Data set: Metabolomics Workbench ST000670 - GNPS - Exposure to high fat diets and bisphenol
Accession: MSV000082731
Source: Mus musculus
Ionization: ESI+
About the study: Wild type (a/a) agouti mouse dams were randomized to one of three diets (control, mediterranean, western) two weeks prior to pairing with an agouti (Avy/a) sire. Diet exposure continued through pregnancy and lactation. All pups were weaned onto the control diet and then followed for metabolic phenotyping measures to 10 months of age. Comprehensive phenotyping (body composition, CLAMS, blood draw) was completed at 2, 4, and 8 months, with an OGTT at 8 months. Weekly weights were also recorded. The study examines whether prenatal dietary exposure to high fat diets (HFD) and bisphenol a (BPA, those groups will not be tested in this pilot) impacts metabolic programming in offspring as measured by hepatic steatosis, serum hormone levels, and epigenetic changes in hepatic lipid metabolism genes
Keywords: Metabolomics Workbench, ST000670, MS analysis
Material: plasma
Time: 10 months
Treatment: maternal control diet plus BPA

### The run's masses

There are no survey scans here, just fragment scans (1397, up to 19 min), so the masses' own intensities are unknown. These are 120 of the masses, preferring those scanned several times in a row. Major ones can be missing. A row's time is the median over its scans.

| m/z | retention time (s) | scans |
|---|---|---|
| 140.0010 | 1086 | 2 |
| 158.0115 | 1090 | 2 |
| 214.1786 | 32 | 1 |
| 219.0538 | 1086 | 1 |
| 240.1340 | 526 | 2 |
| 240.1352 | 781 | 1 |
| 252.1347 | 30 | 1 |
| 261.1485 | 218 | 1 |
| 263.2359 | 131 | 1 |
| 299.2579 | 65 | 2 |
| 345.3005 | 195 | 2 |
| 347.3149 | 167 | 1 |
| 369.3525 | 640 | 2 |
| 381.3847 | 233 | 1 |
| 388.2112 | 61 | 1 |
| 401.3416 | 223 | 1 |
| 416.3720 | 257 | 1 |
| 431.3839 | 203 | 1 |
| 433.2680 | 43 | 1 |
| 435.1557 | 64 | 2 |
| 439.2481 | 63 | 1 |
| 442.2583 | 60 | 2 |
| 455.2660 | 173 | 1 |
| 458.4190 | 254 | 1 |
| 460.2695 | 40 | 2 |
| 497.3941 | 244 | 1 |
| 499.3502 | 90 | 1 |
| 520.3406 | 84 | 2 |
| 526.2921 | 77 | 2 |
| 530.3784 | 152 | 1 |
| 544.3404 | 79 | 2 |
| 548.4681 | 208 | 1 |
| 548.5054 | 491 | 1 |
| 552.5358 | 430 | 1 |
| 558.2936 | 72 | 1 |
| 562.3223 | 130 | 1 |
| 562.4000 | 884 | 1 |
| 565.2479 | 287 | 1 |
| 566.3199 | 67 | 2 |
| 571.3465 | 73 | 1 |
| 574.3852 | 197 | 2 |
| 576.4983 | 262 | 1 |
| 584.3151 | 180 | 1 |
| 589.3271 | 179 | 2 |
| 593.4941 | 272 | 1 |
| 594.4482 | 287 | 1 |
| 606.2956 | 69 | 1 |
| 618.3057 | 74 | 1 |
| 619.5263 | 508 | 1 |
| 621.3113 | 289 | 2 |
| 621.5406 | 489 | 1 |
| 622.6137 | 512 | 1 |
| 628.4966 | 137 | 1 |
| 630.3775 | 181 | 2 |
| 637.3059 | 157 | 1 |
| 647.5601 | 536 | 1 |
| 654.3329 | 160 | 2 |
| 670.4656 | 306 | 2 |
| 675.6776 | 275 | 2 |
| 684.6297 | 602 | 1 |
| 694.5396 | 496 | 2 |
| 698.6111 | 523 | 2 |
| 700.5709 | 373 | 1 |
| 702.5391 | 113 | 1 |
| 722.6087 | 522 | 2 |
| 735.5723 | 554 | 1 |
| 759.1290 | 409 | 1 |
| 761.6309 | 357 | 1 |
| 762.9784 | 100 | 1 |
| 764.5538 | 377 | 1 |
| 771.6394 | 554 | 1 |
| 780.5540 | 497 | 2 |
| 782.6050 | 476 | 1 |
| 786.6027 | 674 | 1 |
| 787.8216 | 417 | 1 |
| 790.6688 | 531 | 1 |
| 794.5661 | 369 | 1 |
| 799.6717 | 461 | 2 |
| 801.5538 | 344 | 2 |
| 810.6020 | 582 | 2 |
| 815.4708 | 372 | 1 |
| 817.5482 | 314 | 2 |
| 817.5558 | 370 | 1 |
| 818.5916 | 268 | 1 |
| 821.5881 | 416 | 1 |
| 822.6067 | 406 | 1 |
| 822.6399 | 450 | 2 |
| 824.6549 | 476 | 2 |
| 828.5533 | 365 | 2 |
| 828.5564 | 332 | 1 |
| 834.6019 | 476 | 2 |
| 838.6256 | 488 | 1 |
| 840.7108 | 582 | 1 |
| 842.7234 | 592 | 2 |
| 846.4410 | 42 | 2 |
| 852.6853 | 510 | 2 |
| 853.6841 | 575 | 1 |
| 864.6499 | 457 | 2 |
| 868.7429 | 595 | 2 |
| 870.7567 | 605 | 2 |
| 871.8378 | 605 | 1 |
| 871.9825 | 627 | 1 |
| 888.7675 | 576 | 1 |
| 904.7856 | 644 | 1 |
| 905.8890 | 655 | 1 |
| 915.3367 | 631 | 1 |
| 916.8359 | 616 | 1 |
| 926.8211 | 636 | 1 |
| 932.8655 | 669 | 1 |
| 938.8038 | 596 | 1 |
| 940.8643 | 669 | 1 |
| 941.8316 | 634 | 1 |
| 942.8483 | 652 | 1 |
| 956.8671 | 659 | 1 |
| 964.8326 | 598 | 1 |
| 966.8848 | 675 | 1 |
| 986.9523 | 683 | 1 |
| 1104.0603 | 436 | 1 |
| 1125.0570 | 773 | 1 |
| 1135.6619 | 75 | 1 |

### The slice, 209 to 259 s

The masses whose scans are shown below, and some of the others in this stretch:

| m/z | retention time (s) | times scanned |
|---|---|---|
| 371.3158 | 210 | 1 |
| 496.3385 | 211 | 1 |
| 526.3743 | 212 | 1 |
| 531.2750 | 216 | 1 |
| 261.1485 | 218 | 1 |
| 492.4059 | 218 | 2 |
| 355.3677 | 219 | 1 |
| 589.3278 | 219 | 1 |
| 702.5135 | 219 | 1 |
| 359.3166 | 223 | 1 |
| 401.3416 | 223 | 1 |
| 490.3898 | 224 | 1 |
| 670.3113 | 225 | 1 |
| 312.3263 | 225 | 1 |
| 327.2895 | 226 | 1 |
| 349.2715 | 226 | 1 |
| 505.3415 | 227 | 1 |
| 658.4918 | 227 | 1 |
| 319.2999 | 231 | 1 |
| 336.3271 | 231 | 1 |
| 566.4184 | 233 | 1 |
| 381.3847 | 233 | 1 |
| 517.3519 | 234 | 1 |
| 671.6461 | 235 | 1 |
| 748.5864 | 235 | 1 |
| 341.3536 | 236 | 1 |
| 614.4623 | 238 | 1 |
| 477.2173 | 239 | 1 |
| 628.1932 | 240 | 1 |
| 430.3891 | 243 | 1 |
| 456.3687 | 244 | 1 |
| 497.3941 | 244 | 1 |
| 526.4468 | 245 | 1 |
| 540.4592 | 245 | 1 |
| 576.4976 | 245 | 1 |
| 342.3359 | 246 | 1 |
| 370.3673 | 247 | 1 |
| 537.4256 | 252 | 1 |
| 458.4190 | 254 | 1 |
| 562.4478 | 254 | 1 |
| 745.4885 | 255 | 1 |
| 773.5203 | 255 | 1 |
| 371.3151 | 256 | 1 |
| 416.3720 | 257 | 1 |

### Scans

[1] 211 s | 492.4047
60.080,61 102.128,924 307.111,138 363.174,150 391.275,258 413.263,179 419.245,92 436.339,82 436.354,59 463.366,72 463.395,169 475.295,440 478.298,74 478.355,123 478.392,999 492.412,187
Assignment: Tentative composition C30H54NO4+. Estimated probability 0.50.
Assigned peaks:
  60.080: C3H10N+
  102.128: C6H16N+
  478.392: C29H52NO4+ loss of CH2

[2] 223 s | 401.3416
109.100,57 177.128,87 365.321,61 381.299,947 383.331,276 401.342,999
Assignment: C27H45O2+; most likely C27H44O2 as [M+H]+. No structure assigned.

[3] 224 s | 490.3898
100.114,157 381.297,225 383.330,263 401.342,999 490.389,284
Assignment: The ion is C30H52NO4+. Estimated probability 0.99. Class: Steroids and steroid derivatives.
Assigned peaks:
  383.330: C27H43O+
  401.342: C27H45O2+ loss of C3H7NO2
  490.389: C30H52NO4+ precursor

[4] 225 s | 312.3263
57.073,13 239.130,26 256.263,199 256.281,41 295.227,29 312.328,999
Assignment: The ion is C20H42NO+. Estimated probability 0.97.
Assigned peaks:
  256.263: C16H34NO+ loss of C4H8
  312.328: C20H42NO+ precursor

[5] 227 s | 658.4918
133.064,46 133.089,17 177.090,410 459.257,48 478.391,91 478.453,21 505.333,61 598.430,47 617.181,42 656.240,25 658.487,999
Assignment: Tentative formulas, best first: C36H68NO9+, score 0.21.

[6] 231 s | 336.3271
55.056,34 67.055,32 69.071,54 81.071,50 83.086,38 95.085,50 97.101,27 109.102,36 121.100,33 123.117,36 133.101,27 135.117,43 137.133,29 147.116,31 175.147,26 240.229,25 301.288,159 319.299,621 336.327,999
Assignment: The ion is C22H42NO+. Estimated probability 0.91.
Assigned peaks:
  67.055: C5H7+
  69.071: C5H9+
  81.071: C6H9+
  83.086: C6H11+
  95.085: C7H11+
  97.101: C7H13+
  109.102: C8H13+
  121.100: C9H13+
  123.117: C9H15+
  133.101: C10H13+
  135.117: C10H15+
  137.133: C10H17+
  147.116: C11H15+
  301.288: C22H37+ loss of H2O + NH3
  319.299: C22H39O+ loss of NH3
  336.327: C22H42NO+ precursor

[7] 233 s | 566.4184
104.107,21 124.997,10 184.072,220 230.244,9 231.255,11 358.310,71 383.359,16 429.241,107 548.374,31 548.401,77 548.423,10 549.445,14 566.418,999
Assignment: Lipid: LPC 21:0 (C29H60NO7P, [M+H]+). The spectrum gives chain length, not branching or attachment site.
Assigned peaks:
  104.107: C5H14NO+
  184.072: C5H15NO4P+
  566.418: C29H61NO7P+ precursor

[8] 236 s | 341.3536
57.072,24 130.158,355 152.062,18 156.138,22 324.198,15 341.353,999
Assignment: C21H45N2O+; most likely C21H44N2O as [M+H]+. No structure assigned. Estimated probability 0.93. Class: Organic carbonic acids and derivatives.
Ranked candidates for C21H44N2O [M+H]+:
  46% 1,1-dibutyl-3-dodecylurea, CCCCCCCCCCCCNC(=O)N(CCCC)CCCC
  54% other
Assigned peaks:
  130.158: C8H20N+
  156.138: C9H18NO+
  341.353: C21H45N2O+ precursor

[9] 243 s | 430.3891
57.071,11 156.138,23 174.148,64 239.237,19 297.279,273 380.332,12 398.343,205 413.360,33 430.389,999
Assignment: C25H52NO4+; most likely C25H51NO4 as [M+H]+. No structure assigned. Estimated probability 0.93. Class: Fatty Acyls.
Assigned peaks:
  156.138: C9H18NO+
  174.148: C9H20NO2+
  239.237: C16H31O+
  297.279: C19H37O2+
  413.360: C25H49O4+ loss of NH3
  430.389: C25H52NO4+ precursor

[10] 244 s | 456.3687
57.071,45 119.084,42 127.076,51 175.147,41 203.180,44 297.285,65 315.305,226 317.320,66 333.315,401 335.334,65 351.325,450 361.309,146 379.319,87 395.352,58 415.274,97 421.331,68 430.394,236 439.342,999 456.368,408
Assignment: The ion is C26H50NO5+. Estimated probability 0.99.
Assigned peaks:
  57.071: C4H9+
  127.076: C7H11O2+
  203.180: C15H23+
  315.305: C23H39+
  317.320: C23H41+
  333.315: C23H41O+
  351.325: C23H43O2+
  361.309: C24H41O2+
  379.319: C24H43O3+ loss of C2H7NO2
  395.352: C25H47O3+ loss of CH3NO2
  421.331: C26H45O4+ loss of H2O + NH3
  439.342: C26H47O5+ loss of NH3
  456.368: C26H50NO5+ precursor

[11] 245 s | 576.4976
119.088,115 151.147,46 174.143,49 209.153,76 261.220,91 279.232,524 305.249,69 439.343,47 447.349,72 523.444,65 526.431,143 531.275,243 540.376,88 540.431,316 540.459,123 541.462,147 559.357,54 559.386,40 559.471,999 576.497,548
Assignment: C36H66NO4+; most likely C36H62O4 as [M+NH4]+. No structure assigned. This scan alone may not settle the call. Estimated probability 0.71.
Assigned peaks:
  209.153: C13H21O2+
  261.220: C18H29O+
  279.232: C18H31O2+
  305.249: C20H33O2+
  447.349: C28H47O4+
  541.462: C36H61O3+ loss of H2O + NH3
  559.471: C36H63O4+ loss of NH3
  576.497: C36H66NO4+ precursor

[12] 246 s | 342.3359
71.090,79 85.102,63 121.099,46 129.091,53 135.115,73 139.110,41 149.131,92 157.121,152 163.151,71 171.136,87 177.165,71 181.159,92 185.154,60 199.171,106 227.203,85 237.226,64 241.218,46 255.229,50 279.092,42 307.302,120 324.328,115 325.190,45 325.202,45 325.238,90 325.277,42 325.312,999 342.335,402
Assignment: The ion is C21H44NO2+. This scan alone may not settle the call. Estimated probability 0.97.
Assigned peaks:
  85.102: C6H13+
  129.091: C7H13O2+
  181.159: C12H21O+
  185.154: C11H21O2+
  307.302: C21H39O+ loss of H2O + NH3
  324.328: C21H42NO+ loss of H2O
  325.312: C21H41O2+ loss of NH3
  342.335: C21H44NO2+ precursor

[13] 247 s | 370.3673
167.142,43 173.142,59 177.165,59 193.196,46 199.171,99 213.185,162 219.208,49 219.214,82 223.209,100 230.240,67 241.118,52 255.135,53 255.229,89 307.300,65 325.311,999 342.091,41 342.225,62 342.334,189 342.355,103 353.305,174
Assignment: Tentative composition C23H48NO2+. Estimated probability 0.53.
Assigned peaks:
  167.142: C11H19O+
  193.196: C14H25+
  213.185: C13H25O2+
  307.300: C21H39O+
  325.311: C21H41O2+ loss of C2H7N

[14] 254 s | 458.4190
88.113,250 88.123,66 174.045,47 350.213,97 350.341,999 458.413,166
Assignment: Tentative composition C27H56NO4+. This scan alone may not settle the call.

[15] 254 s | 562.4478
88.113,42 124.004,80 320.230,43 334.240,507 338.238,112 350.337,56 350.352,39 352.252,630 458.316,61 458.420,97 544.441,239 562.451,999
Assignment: C31H64NO5S+; most likely C31H63NO5S as [M+H]+. No structure assigned. Estimated probability 0.94. Class: Fatty Acyls.
Ranked candidates for C31H63NO5S [M+H]+:
  25% 3-hydroxy-2-(tetradecanoylamino)heptadecane-1-sulfonic acid, CCCCCCCCCCCCCCC(O)C(CS(=O)(=O)O)NC(=O)CCCCCCCCCCCCC
  16% 3-hydroxy-2-(pentadecanoylamino)hexadecane-1-sulfonic acid, CCCCCCCCCCCCCCC(=O)NC(CS(=O)(=O)O)C(O)CCCCCCCCCCCCC
  59% other
Assigned peaks:
  88.113: C5H14N+
  334.240: C17H36NO3S+
  338.238: C16H36NO4S+
  352.252: C17H38NO4S+
  458.420: C27H56NO4+
  544.441: C31H62NO4S+ loss of H2O
  562.451: C31H64NO5S+ precursor

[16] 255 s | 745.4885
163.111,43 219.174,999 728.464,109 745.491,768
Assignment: [M+NH4]+ of C44H61N3O6; best candidate, uncertain: CC(C)(C)c1cc(Cn2c(=O)n(Cc3cc(C(C)(C)C)c(O)c(C(C)(C)C)c3)c(=O)n(Cc3cc(C(C)(C)C)c(O)c(C(C)(C)C)c3)c2=O)ccc1O. Estimated probability 0.67. Class: Benzene and substituted derivatives.
Ranked candidates for C44H61N3O6 [M+NH4]+:
  67% CC(C)(C)c1cc(Cn2c(=O)n(Cc3cc(C(C)(C)C)c(O)c(C(C)(C)C)c3)c(=O)n(Cc3cc(C(C)(C)C)c(O)c(C(C)(C)C)c3)c2=O)ccc1O
  33% other
Assigned peaks:
  163.111: C11H15O+
  219.174: C15H23O+
  728.464: C44H62N3O6+ loss of NH3
  745.491: C44H65N4O6+ precursor

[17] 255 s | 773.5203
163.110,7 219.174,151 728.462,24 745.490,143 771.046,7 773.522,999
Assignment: Neutral losses: C2H4 to 745.490, C2H7N to 728.462.

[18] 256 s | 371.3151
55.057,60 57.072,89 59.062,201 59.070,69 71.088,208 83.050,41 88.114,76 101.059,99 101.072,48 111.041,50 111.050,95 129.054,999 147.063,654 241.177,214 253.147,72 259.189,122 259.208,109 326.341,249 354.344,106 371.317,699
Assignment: The ion is C22H43O4+. This scan alone may not settle the call.

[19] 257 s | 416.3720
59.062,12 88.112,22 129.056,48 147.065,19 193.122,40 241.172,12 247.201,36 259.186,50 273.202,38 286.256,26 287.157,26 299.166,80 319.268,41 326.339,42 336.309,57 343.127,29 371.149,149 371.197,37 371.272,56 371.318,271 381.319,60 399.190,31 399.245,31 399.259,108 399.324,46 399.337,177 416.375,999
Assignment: Tentative composition C24H50NO4+. This scan alone may not settle the call.

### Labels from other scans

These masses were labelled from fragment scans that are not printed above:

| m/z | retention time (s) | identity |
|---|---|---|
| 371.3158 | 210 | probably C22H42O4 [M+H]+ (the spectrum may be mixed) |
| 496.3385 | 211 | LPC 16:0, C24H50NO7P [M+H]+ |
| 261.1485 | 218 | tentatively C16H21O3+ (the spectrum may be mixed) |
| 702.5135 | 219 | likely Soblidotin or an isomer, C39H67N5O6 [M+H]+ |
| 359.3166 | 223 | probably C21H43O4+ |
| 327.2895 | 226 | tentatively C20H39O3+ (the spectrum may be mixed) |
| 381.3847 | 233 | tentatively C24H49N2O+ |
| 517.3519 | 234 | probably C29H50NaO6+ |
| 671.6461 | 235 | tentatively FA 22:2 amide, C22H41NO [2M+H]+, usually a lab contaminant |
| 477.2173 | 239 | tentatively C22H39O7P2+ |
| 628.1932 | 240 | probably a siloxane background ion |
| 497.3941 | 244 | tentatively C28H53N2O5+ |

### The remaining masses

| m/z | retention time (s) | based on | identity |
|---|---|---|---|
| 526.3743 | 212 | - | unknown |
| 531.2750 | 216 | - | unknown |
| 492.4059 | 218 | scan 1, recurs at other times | tentatively C30H54NO4+ (perhaps background, or a peak's tail) |
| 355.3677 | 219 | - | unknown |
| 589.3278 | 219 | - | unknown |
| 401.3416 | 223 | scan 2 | probably C27H44O2 [M+H]+ |
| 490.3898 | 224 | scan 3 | C30H52NO4+ |
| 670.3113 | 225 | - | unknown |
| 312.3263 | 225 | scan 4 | C20H42NO+ |
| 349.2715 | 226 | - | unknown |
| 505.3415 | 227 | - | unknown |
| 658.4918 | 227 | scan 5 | unknown |
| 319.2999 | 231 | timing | probably [M+H-NH3]+ of the molecule that gives 671.6461 (tentatively FA 22:2 amide), usually a lab contaminant |
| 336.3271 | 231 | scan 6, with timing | probably [M+H]+ of the molecule that gives 671.6461 (tentatively FA 22:2 amide), usually a lab contaminant |
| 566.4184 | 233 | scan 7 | LPC 21:0, C29H60NO7P [M+H]+ |
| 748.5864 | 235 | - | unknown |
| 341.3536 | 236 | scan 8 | probably C21H44N2O [M+H]+ |
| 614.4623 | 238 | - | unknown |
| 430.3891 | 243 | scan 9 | probably C25H51NO4 [M+H]+ |
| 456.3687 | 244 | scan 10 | C26H50NO5+ |
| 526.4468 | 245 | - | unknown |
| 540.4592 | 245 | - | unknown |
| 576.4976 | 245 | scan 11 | probably C36H62O4 [M+NH4]+ |
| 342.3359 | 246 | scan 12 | probably C21H44NO2+ |
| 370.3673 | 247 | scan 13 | tentatively C23H48NO2+ |
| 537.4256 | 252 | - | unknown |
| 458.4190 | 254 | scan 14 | tentatively C27H56NO4+ |
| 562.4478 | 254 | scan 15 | probably C31H63NO5S [M+H]+ |
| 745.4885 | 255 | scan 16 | tentatively CC(C)(C)c1cc(Cn2c(=O)n(Cc3cc(C(C)(C)C)c(O)c(C(C)(C)C)c3)c(=O)n(Cc3cc(C(C)(C)C)c(O)c(C(C)(C)C)c3)c2=O)ccc1O, C44H61N3O6 [M+NH4]+, usually a lab contaminant |
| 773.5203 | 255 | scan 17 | unknown |
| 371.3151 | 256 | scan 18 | probably C22H43O4+ |
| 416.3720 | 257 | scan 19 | tentatively C24H50NO4+ |

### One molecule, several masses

- At 235 s, 3 masses probably come from one molecule, tentatively FA 22:2 amide (C22H41NO), usually a lab contaminant: 671.6461 [2M+H]+, 336.3271 [M+H]+ and 319.2999 [M+H-NH3]+.